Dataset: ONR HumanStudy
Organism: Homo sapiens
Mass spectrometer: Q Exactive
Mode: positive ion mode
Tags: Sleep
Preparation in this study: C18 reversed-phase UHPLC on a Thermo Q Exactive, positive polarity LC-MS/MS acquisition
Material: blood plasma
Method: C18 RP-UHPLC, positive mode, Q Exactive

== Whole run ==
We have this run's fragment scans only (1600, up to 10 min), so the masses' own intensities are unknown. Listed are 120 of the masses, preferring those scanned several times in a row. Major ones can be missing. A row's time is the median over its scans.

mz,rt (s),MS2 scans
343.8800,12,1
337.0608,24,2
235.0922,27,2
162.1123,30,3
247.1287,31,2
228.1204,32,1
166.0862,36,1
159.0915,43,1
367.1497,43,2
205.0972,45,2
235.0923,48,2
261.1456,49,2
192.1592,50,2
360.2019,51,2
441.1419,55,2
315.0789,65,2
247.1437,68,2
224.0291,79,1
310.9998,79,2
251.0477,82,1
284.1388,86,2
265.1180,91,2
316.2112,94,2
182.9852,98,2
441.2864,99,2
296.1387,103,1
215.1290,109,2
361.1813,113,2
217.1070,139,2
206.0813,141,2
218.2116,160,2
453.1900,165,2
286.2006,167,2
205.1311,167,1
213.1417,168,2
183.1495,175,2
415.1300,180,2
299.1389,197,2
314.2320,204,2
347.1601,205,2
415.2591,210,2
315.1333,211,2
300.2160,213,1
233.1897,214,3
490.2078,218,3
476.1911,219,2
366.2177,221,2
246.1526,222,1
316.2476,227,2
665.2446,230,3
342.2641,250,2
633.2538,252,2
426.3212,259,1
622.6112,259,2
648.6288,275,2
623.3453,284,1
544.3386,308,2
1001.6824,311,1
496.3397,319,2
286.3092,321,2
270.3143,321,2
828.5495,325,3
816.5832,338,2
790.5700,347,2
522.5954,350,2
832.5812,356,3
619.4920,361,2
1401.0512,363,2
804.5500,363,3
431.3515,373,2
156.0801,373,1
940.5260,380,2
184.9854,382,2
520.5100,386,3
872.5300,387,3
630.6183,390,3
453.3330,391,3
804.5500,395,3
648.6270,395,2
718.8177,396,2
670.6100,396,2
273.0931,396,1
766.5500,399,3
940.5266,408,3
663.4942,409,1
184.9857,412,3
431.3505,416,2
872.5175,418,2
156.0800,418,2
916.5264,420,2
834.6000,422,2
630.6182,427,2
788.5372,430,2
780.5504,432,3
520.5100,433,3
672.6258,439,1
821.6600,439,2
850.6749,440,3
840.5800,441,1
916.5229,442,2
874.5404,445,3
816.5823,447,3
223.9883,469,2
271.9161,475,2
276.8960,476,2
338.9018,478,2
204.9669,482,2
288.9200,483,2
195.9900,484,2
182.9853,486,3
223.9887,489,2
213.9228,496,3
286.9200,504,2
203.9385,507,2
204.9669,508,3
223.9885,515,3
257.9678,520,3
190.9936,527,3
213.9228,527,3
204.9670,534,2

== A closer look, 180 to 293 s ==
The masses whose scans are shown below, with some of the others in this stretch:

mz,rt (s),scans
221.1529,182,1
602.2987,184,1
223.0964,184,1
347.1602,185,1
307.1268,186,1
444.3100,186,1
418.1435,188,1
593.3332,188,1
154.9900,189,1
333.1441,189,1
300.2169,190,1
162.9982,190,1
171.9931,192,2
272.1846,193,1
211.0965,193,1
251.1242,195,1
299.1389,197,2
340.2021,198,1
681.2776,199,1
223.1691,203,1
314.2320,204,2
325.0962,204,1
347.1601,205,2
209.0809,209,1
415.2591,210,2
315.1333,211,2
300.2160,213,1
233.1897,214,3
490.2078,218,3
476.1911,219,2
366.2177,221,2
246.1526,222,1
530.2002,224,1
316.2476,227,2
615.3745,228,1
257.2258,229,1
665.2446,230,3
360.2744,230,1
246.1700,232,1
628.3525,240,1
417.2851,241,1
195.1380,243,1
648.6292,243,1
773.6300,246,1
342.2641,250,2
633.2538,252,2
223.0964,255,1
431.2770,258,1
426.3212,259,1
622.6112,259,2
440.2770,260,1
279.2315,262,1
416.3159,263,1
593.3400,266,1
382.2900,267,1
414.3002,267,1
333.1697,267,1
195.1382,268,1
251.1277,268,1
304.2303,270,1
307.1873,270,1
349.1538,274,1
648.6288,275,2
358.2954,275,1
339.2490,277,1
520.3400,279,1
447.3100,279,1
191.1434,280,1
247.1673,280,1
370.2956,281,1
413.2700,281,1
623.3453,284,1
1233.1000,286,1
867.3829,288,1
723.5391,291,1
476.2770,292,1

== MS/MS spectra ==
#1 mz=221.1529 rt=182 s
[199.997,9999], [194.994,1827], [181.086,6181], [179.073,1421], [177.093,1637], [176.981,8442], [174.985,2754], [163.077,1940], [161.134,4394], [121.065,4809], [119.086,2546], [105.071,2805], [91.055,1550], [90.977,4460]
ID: Best ion formula, uncertain: C14H21O2+. Some main peaks are unassigned, so the spectrum may be mixed.

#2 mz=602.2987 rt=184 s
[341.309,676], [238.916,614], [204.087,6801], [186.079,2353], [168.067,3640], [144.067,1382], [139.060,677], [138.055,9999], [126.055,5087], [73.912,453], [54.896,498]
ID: Best ion formula, uncertain: C29H48NO10S+.
Fragment ions:
- 126.055 C6H8NO2+
- 138.055 C7H8NO2+
- 204.087 C8H14NO5+

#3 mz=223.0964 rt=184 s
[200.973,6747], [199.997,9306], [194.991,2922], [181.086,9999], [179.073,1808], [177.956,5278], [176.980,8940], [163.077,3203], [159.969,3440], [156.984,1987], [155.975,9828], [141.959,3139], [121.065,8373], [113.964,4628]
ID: Likely formula C12H14O4 ([M+H]+, ion C12H15O4+). Some main peaks are unassigned, so the spectrum may be mixed.

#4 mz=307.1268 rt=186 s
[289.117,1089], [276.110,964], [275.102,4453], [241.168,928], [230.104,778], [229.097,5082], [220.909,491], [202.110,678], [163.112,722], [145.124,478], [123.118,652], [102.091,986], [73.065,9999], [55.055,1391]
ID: Likely formula C15H18N2O5 ([M+H]+, ion C15H19N2O5+). This scan alone may not settle the call.
Fragment ions:
- 55.055 C4H7+
- 73.065 C4H9O+
- 102.091 C5H12NO+
- 163.112 C11H15O+
- 229.097 C13H13N2O2+ (C2H6O3 lost)
- 230.104 C10H16NO5+ (C5H3N lost)
- 275.102 C14H15N2O4+ (CH4O lost)
- 289.117 C15H17N2O4+ (H2O lost)

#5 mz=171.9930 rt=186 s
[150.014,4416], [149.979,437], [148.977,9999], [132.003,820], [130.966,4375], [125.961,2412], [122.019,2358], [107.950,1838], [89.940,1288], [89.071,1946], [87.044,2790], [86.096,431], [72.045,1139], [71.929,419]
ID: Reads as inorganic or metal-containing ion. This scan alone may not settle the call.

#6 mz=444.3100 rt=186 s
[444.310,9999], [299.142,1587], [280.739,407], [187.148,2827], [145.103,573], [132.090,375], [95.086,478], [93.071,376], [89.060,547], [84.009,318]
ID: Best ion formula, uncertain: C27H42NO4+.
Candidates, with the chance of each:
- CCC1(C)OC23CCC4C(CCC5CC6(CCC54C)CC6C(=O)NCC(=O)O)C2CCC13 as [M+H]+: 7%
- CC1(C2C(=O)CC3(C)C4CCC5C(C)(C)C(=O)CCC56CC46CCC23C)CCC(=O)O1 as [M+NH4]+: 3%
- none of these: 90%
Fragment ions:
- 84.009 C3H2NO2+
- 93.071 C7H9+
- 95.086 C7H11+
- 187.148 C14H19+
- 444.310 C27H42NO4+ precursor

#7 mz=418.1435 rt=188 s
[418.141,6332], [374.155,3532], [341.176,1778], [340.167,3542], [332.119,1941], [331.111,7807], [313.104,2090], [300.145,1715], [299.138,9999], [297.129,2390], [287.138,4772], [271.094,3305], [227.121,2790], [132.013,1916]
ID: Losses from the precursor: CO2 to 374.155.

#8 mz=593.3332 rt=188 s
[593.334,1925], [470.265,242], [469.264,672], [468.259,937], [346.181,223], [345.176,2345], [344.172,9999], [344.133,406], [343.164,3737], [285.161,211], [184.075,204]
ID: [M+H]+ of C33H44N4O6; best candidate, uncertain: Urobilinogen, CCC1=C(C)C(Cc2[nH]c(Cc3[nH]c(CC4NC(=O)C(C)=C4CC)c(C)c3CCC(=O)O)c(CCC(=O)O)c2C)NC1=O.
Candidates for C33H44N4O6 [M+H]+, with the chance of each:
- Urobilinogen, CCC1=C(C)C(Cc2[nH]c(Cc3[nH]c(CC4NC(=O)C(C)=C4CC)c(C)c3CCC(=O)O)c(CCC(=O)O)c2C)NC1=O: 60%
- CCC=C(C)C(Cc1[nH]c(C=C2N=C(CC3NC(=O)C(C)=C3CC)C(C)=C2CCC(=O)O)c(CCC(=O)O)c1C)NC=O: 4%
- none of these: 36%
Fragment ions:
- 343.164 C19H23N2O4+
- 344.172 C19H24N2O4+•
- 593.334 C33H45N4O6+ precursor

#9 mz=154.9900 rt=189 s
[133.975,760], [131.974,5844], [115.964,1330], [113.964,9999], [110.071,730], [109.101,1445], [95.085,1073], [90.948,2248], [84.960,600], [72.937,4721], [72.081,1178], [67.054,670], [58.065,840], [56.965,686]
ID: Reads as inorganic or metal-containing ion.

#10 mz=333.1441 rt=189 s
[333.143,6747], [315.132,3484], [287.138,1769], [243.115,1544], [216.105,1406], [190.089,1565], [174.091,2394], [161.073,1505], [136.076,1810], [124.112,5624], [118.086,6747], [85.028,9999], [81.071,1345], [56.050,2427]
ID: Best ion formula, uncertain: C17H21N2O5+. This ion alone may not settle the call.
Fragment ions:
- 56.050 C3H6N+
- 81.071 C6H9+
- 85.028 C4H5O2+
- 118.086 C5H12NO2+
- 124.112 C8H14N+
- 136.076 C8H10NO+
- 174.091 C11H12NO+
- 287.138 C16H19N2O3+ (CH2O2 lost)
- 315.132 C17H19N2O4+ (H2O lost)
- 333.143 C17H21N2O5+ precursor

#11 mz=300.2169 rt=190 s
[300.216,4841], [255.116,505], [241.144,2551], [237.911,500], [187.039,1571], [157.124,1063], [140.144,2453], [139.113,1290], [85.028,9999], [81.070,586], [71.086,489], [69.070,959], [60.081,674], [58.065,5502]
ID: CAR 9:1, C16H29NO4, [M+H]+; acylcarnitine by its class-specific fragments. The chain is known only by its carbons and double bonds.
Fragment ions:
- 58.065 C3H8N+
- 60.081 C3H10N+
- 69.070 C5H9+
- 71.086 C5H11+
- 81.070 C6H9+
- 85.028 C4H5O2+
- 140.144 C9H18N+
- 241.144 C13H21O4+ (C3H9N lost)
- 300.216 C16H30NO4+ precursor

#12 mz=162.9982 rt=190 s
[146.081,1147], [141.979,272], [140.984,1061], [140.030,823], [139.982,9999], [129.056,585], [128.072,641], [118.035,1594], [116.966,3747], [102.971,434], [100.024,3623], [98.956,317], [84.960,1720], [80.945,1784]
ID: Reads as inorganic or metal-containing ion. This scan alone may not settle the call.

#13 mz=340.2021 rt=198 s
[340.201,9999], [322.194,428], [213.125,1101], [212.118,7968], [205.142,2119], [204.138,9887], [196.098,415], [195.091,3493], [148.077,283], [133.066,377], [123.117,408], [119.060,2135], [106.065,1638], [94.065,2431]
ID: C20H26N3O2+ fits the precursor's mass; [M+H]+ of C20H25N3O2. Structure not assigned.
Fragment ions:
- 94.065 C6H8N+
- 106.065 C7H8N+
- 119.060 C7H7N2+
- 123.117 C9H15+
- 195.091 C13H11N2+
- 204.138 C13H18NO+
- 212.118 C13H14N3+
- 213.125 C13H15N3+•
- 340.201 C20H26N3O2+ precursor

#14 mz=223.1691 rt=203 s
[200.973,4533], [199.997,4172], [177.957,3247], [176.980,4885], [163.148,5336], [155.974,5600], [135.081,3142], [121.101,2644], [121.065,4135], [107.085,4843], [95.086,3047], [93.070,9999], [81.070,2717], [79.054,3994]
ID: Composition C14H23O2+; not identified further.
Fragment ions:
- 79.054 C6H7+
- 81.070 C6H9+
- 93.070 C7H9+
- 95.086 C7H11+
- 107.085 C8H11+
- 121.065 C8H9O+
- 121.101 C9H13+
- 135.081 C9H11O+ (C5H12O lost)
- 163.148 C12H19+ (C2H4O2 lost)

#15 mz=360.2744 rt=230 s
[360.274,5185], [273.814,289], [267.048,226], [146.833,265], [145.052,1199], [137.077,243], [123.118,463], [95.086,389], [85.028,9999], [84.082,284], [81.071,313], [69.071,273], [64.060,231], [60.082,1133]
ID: [M+H]+ of CAR 12:0;O, C19H37NO5 (rule-based lipid annotation). Only the carbons, unsaturation and extra oxygens of the chain are known.
Fragment ions:
- 60.082 C3H10N+
- 85.028 C4H5O2+
- 123.118 C9H15+
- 360.274 C19H38NO5+ precursor

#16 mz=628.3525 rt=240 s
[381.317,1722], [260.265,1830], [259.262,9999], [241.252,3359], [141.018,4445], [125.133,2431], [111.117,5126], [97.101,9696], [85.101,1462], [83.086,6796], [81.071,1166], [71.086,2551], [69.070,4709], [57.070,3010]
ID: Likely formula C28H50O14 ([M+NH4]+, ion C28H54NO14+). Class: Fatty Acyls.
Fragment ions:
- 57.070 C4H9+
- 69.070 C5H9+
- 71.086 C5H11+
- 81.071 C6H9+
- 83.086 C6H11+
- 85.101 C6H13+
- 97.101 C7H13+
- 111.117 C8H15+
- 125.133 C9H17+
- 141.018 C6H5O4+
- 241.252 C16H33O+
- 259.262 C16H35O2+
- 381.317 C27H41O+

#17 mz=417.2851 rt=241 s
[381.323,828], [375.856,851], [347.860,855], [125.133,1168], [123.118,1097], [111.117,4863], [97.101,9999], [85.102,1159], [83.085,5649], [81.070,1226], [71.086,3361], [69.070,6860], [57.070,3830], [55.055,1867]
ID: Best ion formula, uncertain: C22H41O7+.
Fragment ions:
- 55.055 C4H7+
- 57.070 C4H9+
- 69.070 C5H9+
- 71.086 C5H11+
- 81.070 C6H9+
- 83.085 C6H11+
- 85.102 C6H13+
- 97.101 C7H13+
- 111.117 C8H15+
- 125.133 C9H17+

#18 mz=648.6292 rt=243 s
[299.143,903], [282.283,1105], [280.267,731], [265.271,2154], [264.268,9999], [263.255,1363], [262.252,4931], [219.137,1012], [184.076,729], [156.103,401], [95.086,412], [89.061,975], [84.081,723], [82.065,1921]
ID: Likely formula C42H81NO3 ([M+H]+, ion C42H82NO3+).
Fragment ions:
- 82.065 C5H8N+
- 84.081 C5H10N+
- 95.086 C7H11+
- 219.137 C14H19O2+
- 262.252 C18H32N+
- 264.268 C18H34N+

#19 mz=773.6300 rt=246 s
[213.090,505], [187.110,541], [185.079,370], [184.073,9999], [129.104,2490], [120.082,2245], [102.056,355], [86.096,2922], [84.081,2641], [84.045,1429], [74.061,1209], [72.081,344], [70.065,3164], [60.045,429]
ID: Low-mass fragments fit 86.096 C5H12N+, 84.081 C5H10N+, 84.045 C4H6NO+, 74.061 C3H8NO+, 70.065 C4H8N+.

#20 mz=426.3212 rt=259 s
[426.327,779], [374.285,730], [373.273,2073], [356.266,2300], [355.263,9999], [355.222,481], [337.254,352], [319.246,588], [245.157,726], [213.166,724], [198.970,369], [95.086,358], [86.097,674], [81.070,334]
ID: Composition C24H44NO5+; not identified further.
Fragment ions:
- 319.246 C17H35O5+
- 355.263 C24H35O2+
- 373.273 C24H37O3+ (2 H2O + NH3 lost)

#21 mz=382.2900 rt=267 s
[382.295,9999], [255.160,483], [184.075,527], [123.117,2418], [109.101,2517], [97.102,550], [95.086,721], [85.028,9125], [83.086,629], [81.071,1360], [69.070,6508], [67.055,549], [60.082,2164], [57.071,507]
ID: Low-mass fragments fit 123.117 C9H15+, 109.101 C8H13+, 97.102 C7H13+, 95.086 C7H11+, 85.028 C4H5O2+, 83.086 C6H11+, 81.071 C6H9+, 69.070 C5H9+, 67.055 C5H7+, 60.082 C3H10N+, 57.071 C4H9+.

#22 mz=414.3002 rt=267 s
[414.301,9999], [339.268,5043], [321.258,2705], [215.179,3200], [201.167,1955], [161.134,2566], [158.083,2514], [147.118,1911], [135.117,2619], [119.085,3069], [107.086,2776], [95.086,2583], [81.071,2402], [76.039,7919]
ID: Level 2: Glycoursodeoxycholic acid | C26H43NO5 | [M+H-2H2O]+ | CC(CCC(=O)NCC(=O)O)C1CCC2C3C(O)CC4CC(O)CCC4(C)C3CCC12C Could also be glycodeoxycholic acid (CC(CCC(=O)NCC(=O)O)C1CCC2C3CCC4CC(O)CCC4(C)C3CC(O)C12C).
Fragment ions:
- 76.039 C2H6NO2+
- 81.071 C6H9+
- 95.086 C7H11+
- 107.086 C8H11+
- 119.085 C9H11+
- 135.117 C10H15+
- 215.179 C16H23+
- 321.258 C24H33+ (C2H7NO3 lost)
- 339.268 C24H35O+ (C2H5NO2 lost)
- 414.301 C26H40NO3+ precursor

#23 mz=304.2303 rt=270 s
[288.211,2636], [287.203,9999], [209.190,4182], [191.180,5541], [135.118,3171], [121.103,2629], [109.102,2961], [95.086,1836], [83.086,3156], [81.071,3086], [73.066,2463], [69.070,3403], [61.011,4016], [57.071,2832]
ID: Composition C16H34NO2S+; not identified further.
Fragment ions:
- 57.071 C4H9+
- 61.011 C2H5S+
- 69.070 C5H9+
- 73.066 C4H9O+
- 81.071 C6H9+
- 83.086 C6H11+
- 95.086 C7H11+
- 191.180 C14H23+
- 209.190 C14H25O+
- 287.203 C16H31O2S+ (NH3 lost)

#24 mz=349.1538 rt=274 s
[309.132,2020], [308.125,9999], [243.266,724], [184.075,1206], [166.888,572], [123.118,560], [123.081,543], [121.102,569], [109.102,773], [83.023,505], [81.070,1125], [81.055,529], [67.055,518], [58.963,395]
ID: Low-mass fragments fit 123.118 C9H15+, 123.081 C8H11O+, 121.102 C9H13+, 109.102 C8H13+, 81.070 C6H9+, 67.055 C5H7+.

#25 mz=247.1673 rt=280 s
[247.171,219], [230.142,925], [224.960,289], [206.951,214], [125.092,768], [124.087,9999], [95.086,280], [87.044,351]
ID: Composition C12H19N6+; not identified further.
Fragment ions:
- 124.087 C6H10N3+

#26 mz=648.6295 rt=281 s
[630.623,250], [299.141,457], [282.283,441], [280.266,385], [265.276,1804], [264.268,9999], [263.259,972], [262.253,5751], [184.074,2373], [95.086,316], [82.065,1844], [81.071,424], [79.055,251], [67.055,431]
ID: Likely formula C42H81NO3 ([M+H]+, ion C42H82NO3+).
Fragment ions:
- 67.055 C5H7+
- 81.071 C6H9+
- 82.065 C5H8N+
- 262.253 C18H32N+
- 264.268 C18H34N+

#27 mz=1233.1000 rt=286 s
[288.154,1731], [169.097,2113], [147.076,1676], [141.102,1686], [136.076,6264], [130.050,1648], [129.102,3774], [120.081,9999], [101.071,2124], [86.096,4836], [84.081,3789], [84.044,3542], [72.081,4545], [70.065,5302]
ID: Low-mass fragments fit 130.050 C5H8NO3+, 120.081 C8H10N+, 101.071 C4H9N2O+, 86.096 C5H12N+, 84.081 C5H10N+, 84.044 C4H6NO+, 72.081 C4H10N+, 70.065 C4H8N+.

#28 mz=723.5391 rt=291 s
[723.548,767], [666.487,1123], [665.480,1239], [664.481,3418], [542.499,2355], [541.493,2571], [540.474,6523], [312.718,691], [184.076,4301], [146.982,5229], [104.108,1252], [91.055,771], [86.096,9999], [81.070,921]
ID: Likely the lipid SM 34:2;O2 (C39H77N2O6P, [M+Na]+).
Fragment ions:
- 81.070 C6H9+
- 86.096 C5H12N+
- 91.055 C7H7+
- 104.108 C5H14NO+
- 146.982 C2H5NaO4P+
- 184.076 C12H10NO+
- 723.548 C39H77N2NaO6P+ precursor

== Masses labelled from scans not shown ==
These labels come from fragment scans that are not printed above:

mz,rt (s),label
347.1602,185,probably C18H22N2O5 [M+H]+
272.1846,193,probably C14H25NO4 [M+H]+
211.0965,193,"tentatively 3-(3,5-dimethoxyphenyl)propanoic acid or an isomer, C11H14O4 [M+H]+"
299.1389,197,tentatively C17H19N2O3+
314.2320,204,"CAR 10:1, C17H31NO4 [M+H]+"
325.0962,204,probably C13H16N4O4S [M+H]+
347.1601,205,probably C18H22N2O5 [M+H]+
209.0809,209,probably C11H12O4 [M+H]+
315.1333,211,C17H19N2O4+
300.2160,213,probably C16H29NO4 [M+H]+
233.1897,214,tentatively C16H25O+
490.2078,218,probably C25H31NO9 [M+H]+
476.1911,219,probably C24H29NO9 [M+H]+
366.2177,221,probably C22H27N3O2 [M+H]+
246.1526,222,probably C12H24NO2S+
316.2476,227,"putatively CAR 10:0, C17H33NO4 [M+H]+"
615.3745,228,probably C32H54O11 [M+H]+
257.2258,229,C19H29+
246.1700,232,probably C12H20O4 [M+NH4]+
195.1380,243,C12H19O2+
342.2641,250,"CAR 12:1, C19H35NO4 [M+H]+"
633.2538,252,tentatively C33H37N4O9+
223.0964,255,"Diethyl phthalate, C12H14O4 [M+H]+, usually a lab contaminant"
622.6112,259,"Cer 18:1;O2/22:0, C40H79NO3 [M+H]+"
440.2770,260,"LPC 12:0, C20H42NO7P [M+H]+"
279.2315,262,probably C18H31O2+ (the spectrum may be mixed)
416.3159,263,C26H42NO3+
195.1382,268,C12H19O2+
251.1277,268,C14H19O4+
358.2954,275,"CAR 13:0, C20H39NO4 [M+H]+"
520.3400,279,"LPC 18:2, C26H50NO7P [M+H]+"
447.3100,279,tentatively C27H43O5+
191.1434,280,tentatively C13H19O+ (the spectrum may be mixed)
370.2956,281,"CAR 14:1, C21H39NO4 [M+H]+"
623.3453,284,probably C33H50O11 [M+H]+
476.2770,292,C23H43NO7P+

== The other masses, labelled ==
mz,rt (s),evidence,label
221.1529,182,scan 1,tentatively C14H21O2+ (the spectrum may be mixed)
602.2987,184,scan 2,tentatively C29H48NO10S+
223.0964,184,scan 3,probably C12H14O4 [M+H]+ (the spectrum may be mixed)
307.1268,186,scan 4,probably C15H18N2O5 [M+H]+
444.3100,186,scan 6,tentatively C27H42NO4+
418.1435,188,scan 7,unassigned
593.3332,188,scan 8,"tentatively Urobilinogen, C33H44N4O6 [M+H]+"
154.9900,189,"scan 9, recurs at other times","probably an inorganic or metal-containing ion (perhaps background, or a peak's tail)"
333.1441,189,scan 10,tentatively C17H21N2O5+
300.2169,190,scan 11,"CAR 9:1, C16H29NO4 [M+H]+"
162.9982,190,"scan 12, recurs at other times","probably an inorganic or metal-containing ion (perhaps background, or a peak's tail)"
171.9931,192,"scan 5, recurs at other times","probably an inorganic or metal-containing ion (perhaps background, or a peak's tail)"
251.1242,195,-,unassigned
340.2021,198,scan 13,probably C20H25N3O2 [M+H]+
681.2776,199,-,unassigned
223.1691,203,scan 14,C14H23O2+
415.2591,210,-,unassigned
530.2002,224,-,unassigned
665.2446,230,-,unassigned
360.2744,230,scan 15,"CAR 12:0;O, C19H37NO5 [M+H]+"
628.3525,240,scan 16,probably C28H50O14 [M+NH4]+
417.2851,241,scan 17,tentatively C22H41O7+
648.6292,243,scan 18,probably C42H81NO3 [M+H]+
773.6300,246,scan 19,unassigned
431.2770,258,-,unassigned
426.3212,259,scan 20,C24H44NO5+
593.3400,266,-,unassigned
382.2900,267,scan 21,unassigned
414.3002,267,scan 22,"putatively Glycoursodeoxycholic acid or an isomer, C26H43NO5 [M+H-2H2O]+"
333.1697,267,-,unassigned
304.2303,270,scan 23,C16H34NO2S+
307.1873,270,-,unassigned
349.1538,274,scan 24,unassigned
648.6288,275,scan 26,probably C42H81NO3 [M+H]+
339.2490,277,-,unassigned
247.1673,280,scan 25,C12H19N6+
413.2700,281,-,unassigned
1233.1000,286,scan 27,unassigned
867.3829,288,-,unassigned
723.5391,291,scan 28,"likely SM 34:2;O2, C39H77N2O6P [M+Na]+"